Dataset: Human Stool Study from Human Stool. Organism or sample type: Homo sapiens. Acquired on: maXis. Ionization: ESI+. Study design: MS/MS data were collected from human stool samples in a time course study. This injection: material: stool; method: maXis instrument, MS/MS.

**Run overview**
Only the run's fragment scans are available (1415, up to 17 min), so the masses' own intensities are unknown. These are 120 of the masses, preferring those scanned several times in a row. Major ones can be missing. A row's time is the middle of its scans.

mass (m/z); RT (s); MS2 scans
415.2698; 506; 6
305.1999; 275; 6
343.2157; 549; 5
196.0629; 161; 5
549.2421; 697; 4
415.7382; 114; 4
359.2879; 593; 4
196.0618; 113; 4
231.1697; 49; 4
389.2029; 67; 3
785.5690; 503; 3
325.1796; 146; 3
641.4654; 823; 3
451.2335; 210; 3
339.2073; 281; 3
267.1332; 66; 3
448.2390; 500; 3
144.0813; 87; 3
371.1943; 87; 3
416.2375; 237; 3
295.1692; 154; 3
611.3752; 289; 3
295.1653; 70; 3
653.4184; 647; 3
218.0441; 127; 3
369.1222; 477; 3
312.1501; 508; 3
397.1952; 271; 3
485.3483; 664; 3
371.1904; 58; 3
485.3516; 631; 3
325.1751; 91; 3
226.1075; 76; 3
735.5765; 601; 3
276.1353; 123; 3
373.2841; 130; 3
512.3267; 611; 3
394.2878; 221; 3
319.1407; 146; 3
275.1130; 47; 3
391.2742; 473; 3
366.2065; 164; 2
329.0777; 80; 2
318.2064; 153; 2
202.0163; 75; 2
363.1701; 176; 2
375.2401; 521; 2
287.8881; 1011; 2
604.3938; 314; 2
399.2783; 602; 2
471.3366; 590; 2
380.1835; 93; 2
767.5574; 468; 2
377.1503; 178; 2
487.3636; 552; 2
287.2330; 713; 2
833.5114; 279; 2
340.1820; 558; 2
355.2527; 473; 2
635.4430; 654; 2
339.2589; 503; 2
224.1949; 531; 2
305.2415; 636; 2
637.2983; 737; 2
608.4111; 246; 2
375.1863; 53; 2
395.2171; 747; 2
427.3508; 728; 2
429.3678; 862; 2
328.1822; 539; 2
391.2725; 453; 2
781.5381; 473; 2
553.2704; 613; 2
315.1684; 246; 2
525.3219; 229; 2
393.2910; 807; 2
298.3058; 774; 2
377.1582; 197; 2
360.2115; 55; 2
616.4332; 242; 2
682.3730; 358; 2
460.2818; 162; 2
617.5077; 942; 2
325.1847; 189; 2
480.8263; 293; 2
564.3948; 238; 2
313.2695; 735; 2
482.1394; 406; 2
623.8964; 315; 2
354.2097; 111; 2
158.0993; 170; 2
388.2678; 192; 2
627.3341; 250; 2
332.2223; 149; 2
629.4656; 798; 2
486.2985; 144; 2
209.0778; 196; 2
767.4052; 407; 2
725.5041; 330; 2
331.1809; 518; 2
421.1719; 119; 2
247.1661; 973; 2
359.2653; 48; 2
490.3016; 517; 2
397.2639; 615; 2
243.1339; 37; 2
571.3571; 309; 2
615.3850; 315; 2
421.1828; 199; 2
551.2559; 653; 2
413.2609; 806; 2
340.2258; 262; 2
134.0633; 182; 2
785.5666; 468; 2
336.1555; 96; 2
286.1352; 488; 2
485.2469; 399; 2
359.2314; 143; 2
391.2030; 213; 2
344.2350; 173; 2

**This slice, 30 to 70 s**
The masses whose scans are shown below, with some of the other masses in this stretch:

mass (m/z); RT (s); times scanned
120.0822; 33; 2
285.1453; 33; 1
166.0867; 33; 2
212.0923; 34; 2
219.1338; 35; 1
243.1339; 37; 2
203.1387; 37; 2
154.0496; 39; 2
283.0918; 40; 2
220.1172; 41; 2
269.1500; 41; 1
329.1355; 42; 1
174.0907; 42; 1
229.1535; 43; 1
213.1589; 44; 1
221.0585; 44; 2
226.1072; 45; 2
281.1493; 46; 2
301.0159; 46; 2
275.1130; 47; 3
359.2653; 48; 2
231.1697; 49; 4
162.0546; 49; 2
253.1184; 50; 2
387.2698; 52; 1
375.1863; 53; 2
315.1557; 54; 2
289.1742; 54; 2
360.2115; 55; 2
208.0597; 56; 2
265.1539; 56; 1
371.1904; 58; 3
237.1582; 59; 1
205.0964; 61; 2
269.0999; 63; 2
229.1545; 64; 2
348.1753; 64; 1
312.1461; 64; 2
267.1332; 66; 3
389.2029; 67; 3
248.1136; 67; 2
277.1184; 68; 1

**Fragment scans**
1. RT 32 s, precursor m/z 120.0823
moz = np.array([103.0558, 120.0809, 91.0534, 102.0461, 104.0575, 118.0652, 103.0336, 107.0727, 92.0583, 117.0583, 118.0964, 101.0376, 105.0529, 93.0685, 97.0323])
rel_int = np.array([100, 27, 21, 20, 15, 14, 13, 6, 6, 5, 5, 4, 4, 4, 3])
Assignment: Composition C8H10N+; not identified further.
Assigned peaks: 120.0809 = C8H10N+ (precursor); 103.0558 = C8H7+ (NH3 lost); 91.0534 = C7H7+ (CH3N lost)

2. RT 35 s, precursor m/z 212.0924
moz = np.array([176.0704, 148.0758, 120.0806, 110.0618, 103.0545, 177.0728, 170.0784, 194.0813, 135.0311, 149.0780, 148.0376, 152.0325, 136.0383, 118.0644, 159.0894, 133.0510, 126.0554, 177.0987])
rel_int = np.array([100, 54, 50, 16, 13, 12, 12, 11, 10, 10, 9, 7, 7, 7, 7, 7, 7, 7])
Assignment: C10H14NO4+; most likely C10H13NO4 as [M+H]+. No structure assigned. Class: Benzene and substituted derivatives.
Structure candidates for C10H13NO4 [M+H]+, most likely first: CC(O)CNc1cc(C(=O)O)ccc1O: 17%; CC(O)CNc1c(O)cccc1C(=O)O: 10%; CC(O)CNc1ccc(O)c(C(=O)O)c1 (in silico): 7%; not listed: 66%
Assigned peaks: 194.0813 = C10H12NO3+ (H2O lost); 176.0704 = C10H10NO2+ (2 H2O lost); 152.0325 = C7H6NO3+ (C3H8O lost); 148.0758 = C9H10NO+ (CH2O2 + H2O lost); 148.0376 = C8H6NO2+; 136.0383 = C7H6NO2+ (C3H8O2 lost); 133.0510 = C5H9O4+ (C5H5N lost); 126.0554 = C6H8NO2+ (C4H6O2 lost); 120.0806 = C8H10N+ (C2H4O4 lost); 118.0644 = C8H8N+ (C2H6O4 lost); 110.0618 = C6H8NO+ (C4H6O3 lost); 103.0545 = C8H7+ (C2H7NO4 lost)

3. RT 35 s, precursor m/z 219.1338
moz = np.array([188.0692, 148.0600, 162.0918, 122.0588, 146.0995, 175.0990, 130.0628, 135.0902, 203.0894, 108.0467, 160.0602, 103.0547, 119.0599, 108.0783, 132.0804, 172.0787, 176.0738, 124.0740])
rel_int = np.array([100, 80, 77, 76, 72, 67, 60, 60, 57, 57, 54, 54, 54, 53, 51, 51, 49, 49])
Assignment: Ion formula probably C9H19N2O4+. This spectrum alone may not be enough to confirm it.

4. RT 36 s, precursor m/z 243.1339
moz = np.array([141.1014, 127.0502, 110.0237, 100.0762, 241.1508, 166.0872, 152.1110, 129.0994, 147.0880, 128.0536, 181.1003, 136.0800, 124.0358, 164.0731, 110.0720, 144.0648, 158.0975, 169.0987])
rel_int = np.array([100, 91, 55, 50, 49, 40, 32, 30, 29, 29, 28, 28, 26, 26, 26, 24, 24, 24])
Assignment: Ion formula probably C11H19N2O4+.
Assigned peaks: 169.0987 = C8H13N2O2+ (C3H6O2 lost); 166.0872 = C9H12NO2+ (C2H7NO2 lost); 144.0648 = C6H10NO3+ (C5H9NO lost); 141.1014 = C7H13N2O+ (C4H6O3 lost); 127.0502 = C5H7N2O2+ (C6H12O2 lost); 110.0237 = C5H4NO2+ (C6H15NO2 lost); 100.0762 = C5H10NO+ (C6H9NO3 lost)

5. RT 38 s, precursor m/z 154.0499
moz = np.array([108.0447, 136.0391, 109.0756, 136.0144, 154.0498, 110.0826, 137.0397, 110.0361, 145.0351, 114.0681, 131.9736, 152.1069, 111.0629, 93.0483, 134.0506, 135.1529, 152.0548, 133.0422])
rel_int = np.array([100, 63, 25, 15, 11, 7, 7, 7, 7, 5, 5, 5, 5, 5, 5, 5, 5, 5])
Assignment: C7H8NO3+; most likely C7H7NO3 as [M+H]+. No structure assigned.
Structure candidates for C7H7NO3 [M+H]+, most likely first: 3-Hydroxyanthranilic acid, Nc1c(O)cccc1C(=O)O: 7%; 5-Aminosalicylic acid, Nc1ccc(O)c(C(=O)O)c1: 5%; 4-hydroxy-3-hydroxyiminocyclohexa-1,5-diene-1-carbaldehyde, O=CC1=CC(=NO)C(O)C=C1: 4%; not listed: 84%
Assigned peaks: 154.0498 = C7H8NO3+ (precursor); 136.0391 = C7H6NO2+ (H2O lost); 108.0447 = C6H6NO+ (CH2O2 lost)

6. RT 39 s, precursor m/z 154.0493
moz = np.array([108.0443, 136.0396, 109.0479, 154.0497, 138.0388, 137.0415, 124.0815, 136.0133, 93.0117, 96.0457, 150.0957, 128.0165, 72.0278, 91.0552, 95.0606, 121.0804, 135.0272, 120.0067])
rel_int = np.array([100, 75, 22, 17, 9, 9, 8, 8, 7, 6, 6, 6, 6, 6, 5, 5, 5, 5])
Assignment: C7H8NO3+; most likely C7H7NO3 as [M+H]+. No structure assigned. This scan alone may not settle the call.
Structure candidates for C7H7NO3 [M+H]+, most likely first: 3-Hydroxyanthranilic acid, Nc1c(O)cccc1C(=O)O: 6%; 5-Aminosalicylic acid, Nc1ccc(O)c(C(=O)O)c1: 4%; 4-hydroxy-3-hydroxyiminocyclohexa-1,5-diene-1-carbaldehyde, O=CC1=CC(=NO)C(O)C=C1: 3%; not listed: 87%
Assigned peaks: 154.0497 = C7H8NO3+ (precursor); 136.0396 = C7H6NO2+ (H2O lost); 108.0443 = C6H6NO+ (CH2O2 lost); 96.0457 = C5H6NO+ (C2H2O2 lost)

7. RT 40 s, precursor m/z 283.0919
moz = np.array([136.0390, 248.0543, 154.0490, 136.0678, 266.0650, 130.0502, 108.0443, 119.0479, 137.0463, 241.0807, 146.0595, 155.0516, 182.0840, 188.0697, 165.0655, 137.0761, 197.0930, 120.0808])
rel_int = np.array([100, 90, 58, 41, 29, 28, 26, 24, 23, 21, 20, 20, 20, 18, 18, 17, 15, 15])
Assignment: Ion formula probably C12H15N2O6+.
Structure candidates for C12H14N2O6 [M+H]+, most likely first: NC(CCC(=O)Nc1ccc(O)c(C(=O)O)c1)C(=O)O: 15%; NC(CCC(=O)Nc1cc(C(=O)O)ccc1O)C(=O)O (in silico): 3%; not listed: 82%
Assigned peaks: 266.0650 = C12H12NO6+ (NH3 lost); 248.0543 = C12H10NO5+ (H2O + NH3 lost); 241.0807 = C10H13N2O5+ (C2H2O lost); 197.0930 = C9H13N2O3+ (C3H2O3 lost); 188.0697 = C11H10NO2+ (CH5NO4 lost); 165.0655 = C8H9N2O2+ (C4H6O4 lost); 154.0490 = C7H8NO3+ (C5H7NO3 lost); 146.0595 = C9H8NO+ (C3H7NO5 lost); 137.0463 = C4H9O5+ (C8H6N2O lost); 136.0390 = C7H6NO2+ (C5H9NO4 lost); 130.0502 = C5H8NO3+ (C7H7NO3 lost); 120.0808 = C8H10N+ (C4H5NO6 lost); 119.0479 = C8H7O+ (C4H8N2O5 lost); 108.0443 = C6H6NO+ (C6H9NO5 lost)

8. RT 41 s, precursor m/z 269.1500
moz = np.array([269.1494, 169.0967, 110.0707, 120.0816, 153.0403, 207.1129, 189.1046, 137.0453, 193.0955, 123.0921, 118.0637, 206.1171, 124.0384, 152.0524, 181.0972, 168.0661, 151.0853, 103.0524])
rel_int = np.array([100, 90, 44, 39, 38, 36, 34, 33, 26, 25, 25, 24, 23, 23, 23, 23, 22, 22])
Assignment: Mass differences fit C6H10O4 to 123.0921. No confident formula. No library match.

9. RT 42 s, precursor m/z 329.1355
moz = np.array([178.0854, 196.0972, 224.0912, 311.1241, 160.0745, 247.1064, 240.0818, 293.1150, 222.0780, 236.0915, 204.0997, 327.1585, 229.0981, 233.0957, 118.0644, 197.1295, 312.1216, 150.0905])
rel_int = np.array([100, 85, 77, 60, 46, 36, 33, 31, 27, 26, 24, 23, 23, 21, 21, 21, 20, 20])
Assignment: C14H21N2O7+; most likely C14H20N2O7 as [M+H]+. No structure assigned.
Assigned peaks: 311.1241 = C14H19N2O6+ (H2O lost); 293.1150 = C14H17N2O5+ (2 H2O lost); 247.1064 = C13H15N2O3+; 236.0915 = C12H14NO4+ (C2H7NO3 lost); 229.0981 = C13H13N2O2+; 224.0912 = C11H14NO4+ (C3H7NO3 lost); 222.0780 = C11H12NO4+ (C3H9NO3 lost); 197.1295 = C10H17N2O2+ (C4H4O5 lost); 196.0972 = C10H14NO3+ (C4H7NO4 lost); 178.0854 = C10H12NO2+ (C4H9NO5 lost); 160.0745 = C10H10NO+ (C4H11NO6 lost); 150.0905 = C9H12NO+ (C5H9NO6 lost); 118.0644 = C8H8N+

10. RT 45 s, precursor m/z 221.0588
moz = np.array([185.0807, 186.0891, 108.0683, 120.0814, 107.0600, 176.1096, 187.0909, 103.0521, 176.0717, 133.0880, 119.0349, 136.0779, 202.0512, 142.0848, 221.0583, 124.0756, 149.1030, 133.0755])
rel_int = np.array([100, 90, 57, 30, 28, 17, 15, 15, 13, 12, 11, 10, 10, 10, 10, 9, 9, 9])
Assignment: Ion formula probably C10H10ClN4+.
Assigned peaks: 221.0583 = C10H10ClN4+ (precursor); 185.0807 = C10H9N4+ (HCl lost); 133.0755 = C8H9N2+ (C2HClN2 lost); 120.0814 = C8H10N+ (C2ClN3 lost); 119.0349 = C5H3N4+ (C5H7Cl lost); 107.0600 = C6H7N2+ (C4H3ClN2 lost)

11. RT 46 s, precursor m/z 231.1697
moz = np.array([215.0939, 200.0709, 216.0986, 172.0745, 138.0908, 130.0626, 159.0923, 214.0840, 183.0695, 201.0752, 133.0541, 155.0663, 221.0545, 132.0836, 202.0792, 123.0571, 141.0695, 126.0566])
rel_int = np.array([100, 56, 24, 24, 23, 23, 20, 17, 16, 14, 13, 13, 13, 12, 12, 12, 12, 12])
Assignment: Ion formula probably C11H23N2O3+. This scan alone may not settle the call. Some main peaks are unassigned, so the spectrum may be mixed.

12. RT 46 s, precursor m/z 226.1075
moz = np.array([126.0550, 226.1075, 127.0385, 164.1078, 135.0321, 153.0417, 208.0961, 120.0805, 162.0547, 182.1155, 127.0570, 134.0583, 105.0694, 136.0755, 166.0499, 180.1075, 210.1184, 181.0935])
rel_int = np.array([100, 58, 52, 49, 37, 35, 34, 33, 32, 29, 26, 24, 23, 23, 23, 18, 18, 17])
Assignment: Ion formula probably C11H16NO4+.
Assigned peaks: 226.1075 = C11H16NO4+ (precursor); 208.0961 = C11H14NO3+ (H2O lost); 182.1155 = C10H16NO2+ (CO2 lost); 166.0499 = C8H8NO3+ (C3H8O lost); 164.1078 = C10H14NO+ (CH2O3 lost); 162.0547 = C9H8NO2+; 136.0755 = C8H10NO+ (C3H6O3 lost); 127.0385 = C6H7O3+ (C5H9NO lost); 126.0550 = C6H8NO2+ (C5H8O2 lost); 120.0805 = C8H10N+ (C3H6O4 lost); 105.0694 = C8H9+ (C3H7NO4 lost)

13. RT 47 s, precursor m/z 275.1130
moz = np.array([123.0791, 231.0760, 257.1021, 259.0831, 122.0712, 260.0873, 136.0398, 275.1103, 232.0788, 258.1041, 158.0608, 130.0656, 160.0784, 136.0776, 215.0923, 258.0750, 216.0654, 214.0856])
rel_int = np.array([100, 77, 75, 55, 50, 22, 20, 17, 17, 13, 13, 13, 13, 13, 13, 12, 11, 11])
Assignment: C13H15N4O3+; most likely C13H14N4O3 as [M+H]+. No structure assigned. Class: Benzene and substituted derivatives. This scan alone may not settle the call.
Assigned peaks: 259.0831 = C12H11N4O3+ (CH4 lost); 257.1021 = C13H13N4O2+ (H2O lost); 231.0760 = C12H11N2O3+ (CH4N2 lost); 216.0654 = C12H10NO3+ (CH5N3 lost); 215.0923 = C11H11N4O+ (C2H4O2 lost); 158.0608 = C10H8NO+ (C3H7N3O2 lost); 136.0776 = C8H10NO+ (C5H5N3O2 lost); 136.0398 = C7H6NO2+ (C6H9N3O lost); 130.0656 = C9H8N+ (C4H7N3O3 lost); 122.0712 = C6H8N3+ (C7H7NO3 lost)

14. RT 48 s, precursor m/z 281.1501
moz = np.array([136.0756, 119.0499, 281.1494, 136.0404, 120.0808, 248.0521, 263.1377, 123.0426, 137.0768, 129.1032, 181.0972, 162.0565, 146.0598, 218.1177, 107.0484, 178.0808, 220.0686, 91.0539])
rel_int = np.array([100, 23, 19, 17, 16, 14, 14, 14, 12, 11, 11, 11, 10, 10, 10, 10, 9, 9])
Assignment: C14H21N2O4+; most likely C14H20N2O4 as [M+H]+. No structure assigned. This scan alone may not settle the call.
Assigned peaks: 281.1494 = C14H21N2O4+ (precursor); 263.1377 = C14H19N2O3+ (H2O lost); 218.1177 = C13H16NO2+ (CH5NO2 lost); 181.0972 = C9H13N2O2+ (C5H8O2 lost); 162.0565 = C9H8NO2+ (C5H13NO2 lost); 146.0598 = C9H8NO+ (C5H13NO3 lost); 136.0756 = C8H10NO+ (C6H11NO3 lost); 136.0404 = C7H6NO2+ (C7H15NO2 lost); 129.1032 = C6H13N2O+ (C8H8O3 lost); 123.0426 = C7H7O2+ (C7H14N2O2 lost); 120.0808 = C8H10N+ (C6H11NO4 lost); 119.0499 = C8H7O+ (C6H14N2O3 lost); 107.0484 = C7H7O+ (C7H14N2O3 lost); 91.0539 = C7H7+ (C7H14N2O4 lost)

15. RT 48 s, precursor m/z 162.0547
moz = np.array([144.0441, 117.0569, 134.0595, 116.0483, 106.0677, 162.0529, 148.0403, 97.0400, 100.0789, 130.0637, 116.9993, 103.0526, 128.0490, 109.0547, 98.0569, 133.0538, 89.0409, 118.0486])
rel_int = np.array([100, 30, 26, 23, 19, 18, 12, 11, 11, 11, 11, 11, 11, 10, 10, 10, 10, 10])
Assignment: C9H8NO2+; most likely C9H7NO2 as [M+H]+. No structure assigned.
Assigned peaks: 148.0403 = C8H6NO2+ (CH2 lost); 144.0441 = C9H6NO+ (H2O lost); 134.0595 = C8H8NO+ (CO lost); 116.0483 = C8H6N+ (CH2O2 lost); 103.0526 = C8H7+ (CHNO2 lost)

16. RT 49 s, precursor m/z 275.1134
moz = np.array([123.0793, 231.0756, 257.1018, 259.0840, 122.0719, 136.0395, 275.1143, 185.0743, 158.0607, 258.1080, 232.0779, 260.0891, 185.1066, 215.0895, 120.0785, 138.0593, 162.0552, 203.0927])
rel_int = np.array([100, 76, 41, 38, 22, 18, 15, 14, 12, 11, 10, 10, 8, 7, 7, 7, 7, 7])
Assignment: C13H15N4O3+; most likely C13H14N4O3 as [M+H]+. No structure assigned. Class: Benzene and substituted derivatives. This scan alone may not settle the call.
Assigned peaks: 275.1143 = C13H15N4O3+ (precursor); 259.0840 = C12H11N4O3+ (CH4 lost); 257.1018 = C13H13N4O2+ (H2O lost); 231.0756 = C12H11N2O3+ (CH4N2 lost); 203.0927 = C10H11N4O+ (C3H4O2 lost); 185.1066 = C12H13N2+ (CH2N2O3 lost); 162.0552 = C9H8NO2+ (C4H7N3O lost); 158.0607 = C10H8NO+ (C3H7N3O2 lost); 136.0395 = C7H6NO2+ (C6H9N3O lost); 122.0719 = C6H8N3+ (C7H7NO3 lost)

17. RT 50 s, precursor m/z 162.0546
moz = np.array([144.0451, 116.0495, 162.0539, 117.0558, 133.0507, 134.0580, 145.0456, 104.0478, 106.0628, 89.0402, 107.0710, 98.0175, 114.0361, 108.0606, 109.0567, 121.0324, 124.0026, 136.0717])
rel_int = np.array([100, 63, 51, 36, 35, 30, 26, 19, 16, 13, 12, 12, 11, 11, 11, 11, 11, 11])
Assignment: C9H8NO2+; most likely C9H7NO2 as [M+H]+. No structure assigned.
Structure candidates for C9H7NO2 [M+H]+, most likely first: Jineol, Oc1cnc2c(O)cccc2c1: 10%; Quinoline-4,8-diol, Oc1ccnc2c(O)cccc12: 6%; not listed: 84%
Assigned peaks: 162.0539 = C9H8NO2+ (precursor); 144.0451 = C9H6NO+ (H2O lost); 116.0495 = C8H6N+ (CH2O2 lost); 104.0478 = C7H6N+ (C2H2O2 lost); 89.0402 = C7H5+ (C2H3NO2 lost)

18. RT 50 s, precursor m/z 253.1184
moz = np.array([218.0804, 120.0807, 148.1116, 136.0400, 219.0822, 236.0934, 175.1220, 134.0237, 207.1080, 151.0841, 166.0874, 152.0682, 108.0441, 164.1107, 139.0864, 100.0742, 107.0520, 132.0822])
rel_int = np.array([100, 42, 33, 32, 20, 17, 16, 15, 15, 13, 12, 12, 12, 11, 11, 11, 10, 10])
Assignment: Ion formula probably C12H17N2O4+.
Assigned peaks: 236.0934 = C12H14NO4+ (NH3 lost); 218.0804 = C12H12NO3+ (H2O + NH3 lost); 175.1220 = C11H15N2+ (CH2O4 lost); 166.0874 = C9H12NO2+ (C3H5NO2 lost); 148.1116 = C10H14N+ (C2H3NO4 lost); 139.0864 = C7H11N2O+ (C5H6O3 lost); 136.0400 = C7H6NO2+ (C5H11NO2 lost); 134.0237 = C7H4NO2+ (C5H13NO2 lost); 132.0822 = C9H10N+ (C3H7NO4 lost); 120.0807 = C8H10N+ (C4H7NO4 lost); 108.0441 = C6H6NO+ (C6H11NO3 lost); 100.0742 = C5H10NO+ (C7H7NO3 lost)

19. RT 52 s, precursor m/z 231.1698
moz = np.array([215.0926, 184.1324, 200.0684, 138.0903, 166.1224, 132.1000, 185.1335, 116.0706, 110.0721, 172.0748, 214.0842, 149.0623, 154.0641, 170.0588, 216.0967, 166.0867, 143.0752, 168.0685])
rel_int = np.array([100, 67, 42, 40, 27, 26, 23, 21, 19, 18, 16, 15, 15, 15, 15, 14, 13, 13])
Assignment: Ion formula probably C11H23N2O3+. This scan alone may not settle the call. Some main peaks are unassigned, so the spectrum may be mixed.

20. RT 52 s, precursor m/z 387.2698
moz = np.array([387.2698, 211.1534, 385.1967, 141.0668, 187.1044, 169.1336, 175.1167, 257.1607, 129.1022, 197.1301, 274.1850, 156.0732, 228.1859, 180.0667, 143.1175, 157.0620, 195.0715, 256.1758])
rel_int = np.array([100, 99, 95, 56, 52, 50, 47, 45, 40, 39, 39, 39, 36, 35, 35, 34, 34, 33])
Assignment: No confident formula. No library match.

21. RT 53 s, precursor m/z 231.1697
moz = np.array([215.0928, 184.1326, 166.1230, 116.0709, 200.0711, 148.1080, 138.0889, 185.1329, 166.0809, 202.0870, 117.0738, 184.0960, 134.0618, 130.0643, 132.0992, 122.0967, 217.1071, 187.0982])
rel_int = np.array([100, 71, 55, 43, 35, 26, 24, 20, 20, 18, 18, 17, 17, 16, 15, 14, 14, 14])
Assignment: Ion formula probably C11H23N2O3+. This scan alone may not settle the call. Some main peaks are unassigned, so the spectrum may be mixed.

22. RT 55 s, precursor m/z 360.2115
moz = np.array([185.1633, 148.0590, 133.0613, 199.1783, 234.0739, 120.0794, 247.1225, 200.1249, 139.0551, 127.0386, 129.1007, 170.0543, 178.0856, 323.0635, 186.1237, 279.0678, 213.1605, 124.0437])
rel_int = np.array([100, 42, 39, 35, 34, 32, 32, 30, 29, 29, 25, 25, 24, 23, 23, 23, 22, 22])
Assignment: Fragments with one fitting formula: 170.0543 C6H8N3O3+. No confident formula. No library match.

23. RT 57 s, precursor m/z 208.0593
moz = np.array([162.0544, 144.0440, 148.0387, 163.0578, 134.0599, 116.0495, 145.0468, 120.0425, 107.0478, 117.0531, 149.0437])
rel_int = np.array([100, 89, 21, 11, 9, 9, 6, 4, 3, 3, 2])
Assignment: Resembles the [M+H]+ spectrum of (2-oxo-2,3-dihydro-1H-indol-3-yl)acetic acid (O=C(O)CC1C(O)=Nc2ccccc21, m/z 192.0655); the precursor differs by +O. 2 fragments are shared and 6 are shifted. Likely C10H9NO4, observed as [M+H]+. Reads as an extra oxygen (hydroxylated or oxidized form). The scaffold is a hypothesis.
Assigned peaks: 162.0544 = C9H8NO2+ (CH2O2 lost); 148.0387 = C8H6NO2+ (C2H4O2 lost); 144.0440 = C9H6NO+ (CH2O2 + H2O lost); 134.0599 = C8H8NO+ (C2H2O3 lost); 107.0478 = C7H7O+ (C3H3NO3 lost)

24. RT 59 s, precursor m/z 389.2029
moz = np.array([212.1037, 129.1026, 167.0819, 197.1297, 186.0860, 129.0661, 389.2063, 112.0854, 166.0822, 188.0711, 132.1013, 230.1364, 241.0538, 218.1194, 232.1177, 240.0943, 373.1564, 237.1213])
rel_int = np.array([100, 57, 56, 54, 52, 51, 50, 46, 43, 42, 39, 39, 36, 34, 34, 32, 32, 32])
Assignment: Ion formula probably C16H29N4O7+. This spectrum alone may not be enough to confirm it.
Assigned peaks: 389.2063 = C16H29N4O7+ (precursor); 232.1177 = C10H18NO5+ (C6H11N3O2 lost); 230.1364 = C11H20NO4+ (C5H9N3O3 lost); 218.1194 = C13H16NO2+; 212.1037 = C9H14N3O3+ (C7H15NO4 lost); 197.1297 = C10H17N2O2+ (C6H12N2O5 lost); 188.0711 = C11H10NO2+; 186.0860 = C7H12N3O3+; 167.0819 = C8H11N2O2+; 166.0822 = C4H12N3O4+; 132.1013 = C6H14NO2+; 129.1026 = C6H13N2O+; 129.0661 = C5H9N2O2+; 112.0854 = C5H10N3+

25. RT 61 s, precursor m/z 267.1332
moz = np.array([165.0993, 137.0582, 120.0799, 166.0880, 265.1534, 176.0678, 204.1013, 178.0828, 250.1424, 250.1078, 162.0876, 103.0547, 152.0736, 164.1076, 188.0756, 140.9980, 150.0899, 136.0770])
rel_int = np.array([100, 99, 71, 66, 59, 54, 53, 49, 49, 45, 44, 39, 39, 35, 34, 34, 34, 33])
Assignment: Mass differences fit NH3 to 250.1078. Ranked ion formulas (unconfirmed): C13H19N2O4+ 0.75. Top candidate: [M+H]+ of C13H18N2O4. If C13H19N2O4+: fragment formulas: 250.1078 C13H16NO4+, 204.1013 C12H14NO2+, 166.0880 C9H12NO2+, 164.1076 C10H14NO+, 150.0899 C9H12NO+, 137.0582 C8H9O2+, 136.0770 C8H10NO+, 120.0799 C8H10N+, 103.0547 C8H7+. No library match.

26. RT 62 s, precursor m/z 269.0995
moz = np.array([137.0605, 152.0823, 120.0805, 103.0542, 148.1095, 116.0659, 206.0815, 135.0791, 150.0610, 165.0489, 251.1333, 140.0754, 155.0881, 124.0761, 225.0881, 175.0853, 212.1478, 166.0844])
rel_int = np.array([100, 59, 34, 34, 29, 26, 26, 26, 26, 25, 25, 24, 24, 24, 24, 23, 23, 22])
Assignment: No confident formula. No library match.

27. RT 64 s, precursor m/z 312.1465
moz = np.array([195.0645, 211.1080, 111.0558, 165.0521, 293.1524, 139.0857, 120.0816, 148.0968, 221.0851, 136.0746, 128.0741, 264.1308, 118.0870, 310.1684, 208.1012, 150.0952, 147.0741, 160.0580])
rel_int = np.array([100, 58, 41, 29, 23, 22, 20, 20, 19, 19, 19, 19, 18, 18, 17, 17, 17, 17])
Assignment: Mass differences fit C3H9NO2 to 221.0851, C6H10O5 to 150.0952. Fragments with one fitting formula: 118.0870 C5H12NO2+. No confident formula. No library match.

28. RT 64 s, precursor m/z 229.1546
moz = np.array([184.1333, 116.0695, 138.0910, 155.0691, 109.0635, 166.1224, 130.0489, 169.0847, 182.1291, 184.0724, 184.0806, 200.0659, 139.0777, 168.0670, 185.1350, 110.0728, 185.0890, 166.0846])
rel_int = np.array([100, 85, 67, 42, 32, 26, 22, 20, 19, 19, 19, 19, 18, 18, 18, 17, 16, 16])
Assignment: C11H21N2O3+; most likely C11H20N2O3 as [M+H]+. No structure assigned. This scan alone may not settle the call.
Assigned peaks: 184.1333 = C10H18NO2+ (CH3NO lost); 169.0847 = C9H13O3+ (C2H8N2 lost); 166.1224 = C10H16NO+ (CH5NO2 lost); 166.0846 = C9H12NO2+; 155.0691 = C8H11O3+ (C3H10N2 lost); 138.0910 = C8H12NO+ (C3H9NO2 lost); 130.0489 = C5H8NO3+ (C6H13N lost); 116.0695 = C5H10NO2+ (C6H11NO lost); 109.0635 = C7H9O+ (C4H12N2O2 lost)

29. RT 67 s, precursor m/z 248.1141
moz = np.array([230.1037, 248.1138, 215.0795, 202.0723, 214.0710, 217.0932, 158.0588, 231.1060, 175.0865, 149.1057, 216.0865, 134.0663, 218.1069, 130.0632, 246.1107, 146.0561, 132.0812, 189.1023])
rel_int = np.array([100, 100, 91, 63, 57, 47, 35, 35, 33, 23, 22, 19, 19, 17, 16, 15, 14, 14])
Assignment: Mass differences fit H2O to 230.1037, CH4O to 216.0865, C2H6O to 202.0723. No confident formula. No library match.

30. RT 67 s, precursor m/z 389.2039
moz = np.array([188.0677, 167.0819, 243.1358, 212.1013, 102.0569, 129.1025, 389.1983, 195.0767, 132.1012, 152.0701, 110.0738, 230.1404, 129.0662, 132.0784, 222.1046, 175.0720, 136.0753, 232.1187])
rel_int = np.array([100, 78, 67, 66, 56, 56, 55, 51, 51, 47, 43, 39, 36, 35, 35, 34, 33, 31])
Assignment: Fragments with one fitting formula: 102.0569 C4H8NO2+. No confident formula. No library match.

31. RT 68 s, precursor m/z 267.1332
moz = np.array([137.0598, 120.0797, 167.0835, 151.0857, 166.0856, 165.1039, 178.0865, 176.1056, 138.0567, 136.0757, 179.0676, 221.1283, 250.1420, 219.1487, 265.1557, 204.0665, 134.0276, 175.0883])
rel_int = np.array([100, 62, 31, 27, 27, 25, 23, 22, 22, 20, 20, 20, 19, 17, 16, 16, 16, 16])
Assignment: Mass differences fit CH2O2 to 221.1283. Ranked ion formulas (unconfirmed): C13H19N2O4+ 0.82. Top candidate: [M+H]+ of C13H18N2O4. If C13H19N2O4+: fragment formulas: 221.1283 C12H17N2O2+, 204.0665 C11H10NO3+, 178.0865 C10H12NO2+, 176.1056 C11H14NO+, 175.0883 C10H11N2O+, 167.0835 C8H11N2O2+, 166.0856 C9H12NO2+, 165.1039 C9H13N2O+, 151.0857 C8H11N2O+, 138.0567 C7H8NO2+, 137.0598 C8H9O2+, 136.0757 C8H10NO+, 120.0797 C8H10N+. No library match.

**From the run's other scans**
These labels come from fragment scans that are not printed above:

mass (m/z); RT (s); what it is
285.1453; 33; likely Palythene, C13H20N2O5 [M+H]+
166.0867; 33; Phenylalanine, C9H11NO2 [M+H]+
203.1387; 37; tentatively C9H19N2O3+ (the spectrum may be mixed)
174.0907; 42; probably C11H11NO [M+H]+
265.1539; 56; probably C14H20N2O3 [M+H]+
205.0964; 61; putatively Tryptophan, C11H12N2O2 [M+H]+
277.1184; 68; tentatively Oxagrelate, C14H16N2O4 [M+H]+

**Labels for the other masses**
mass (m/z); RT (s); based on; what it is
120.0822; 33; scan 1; C8H10N+
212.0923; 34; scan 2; probably C10H13NO4 [M+H]+
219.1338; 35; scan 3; tentatively C9H19N2O4+
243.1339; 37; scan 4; tentatively C11H19N2O4+
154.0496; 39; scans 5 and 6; probably C7H7NO3 [M+H]+
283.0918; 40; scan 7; tentatively C12H15N2O6+
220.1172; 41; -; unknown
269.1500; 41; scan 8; unknown
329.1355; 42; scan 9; probably C14H20N2O7 [M+H]+
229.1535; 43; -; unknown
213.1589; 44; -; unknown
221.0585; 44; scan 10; tentatively C10H10ClN4+
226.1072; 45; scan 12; tentatively C11H16NO4+
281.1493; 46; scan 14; probably C14H20N2O4 [M+H]+
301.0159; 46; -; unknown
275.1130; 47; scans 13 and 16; probably C13H14N4O3 [M+H]+
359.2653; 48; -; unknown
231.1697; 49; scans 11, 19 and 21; tentatively C11H23N2O3+ (the spectrum may be mixed)
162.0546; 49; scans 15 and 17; probably C9H7NO2 [M+H]+
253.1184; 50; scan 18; tentatively C12H17N2O4+
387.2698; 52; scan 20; unknown
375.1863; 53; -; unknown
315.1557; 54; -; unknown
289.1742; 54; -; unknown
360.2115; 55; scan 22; unknown
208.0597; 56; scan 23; probably C10H9NO4 [M+H]+
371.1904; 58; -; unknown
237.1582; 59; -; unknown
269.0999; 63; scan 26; unknown
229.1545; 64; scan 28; probably C11H20N2O3 [M+H]+
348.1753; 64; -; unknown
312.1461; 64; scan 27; unknown
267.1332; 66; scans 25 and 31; unknown
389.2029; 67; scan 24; tentatively C16H29N4O7+
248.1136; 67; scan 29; unknown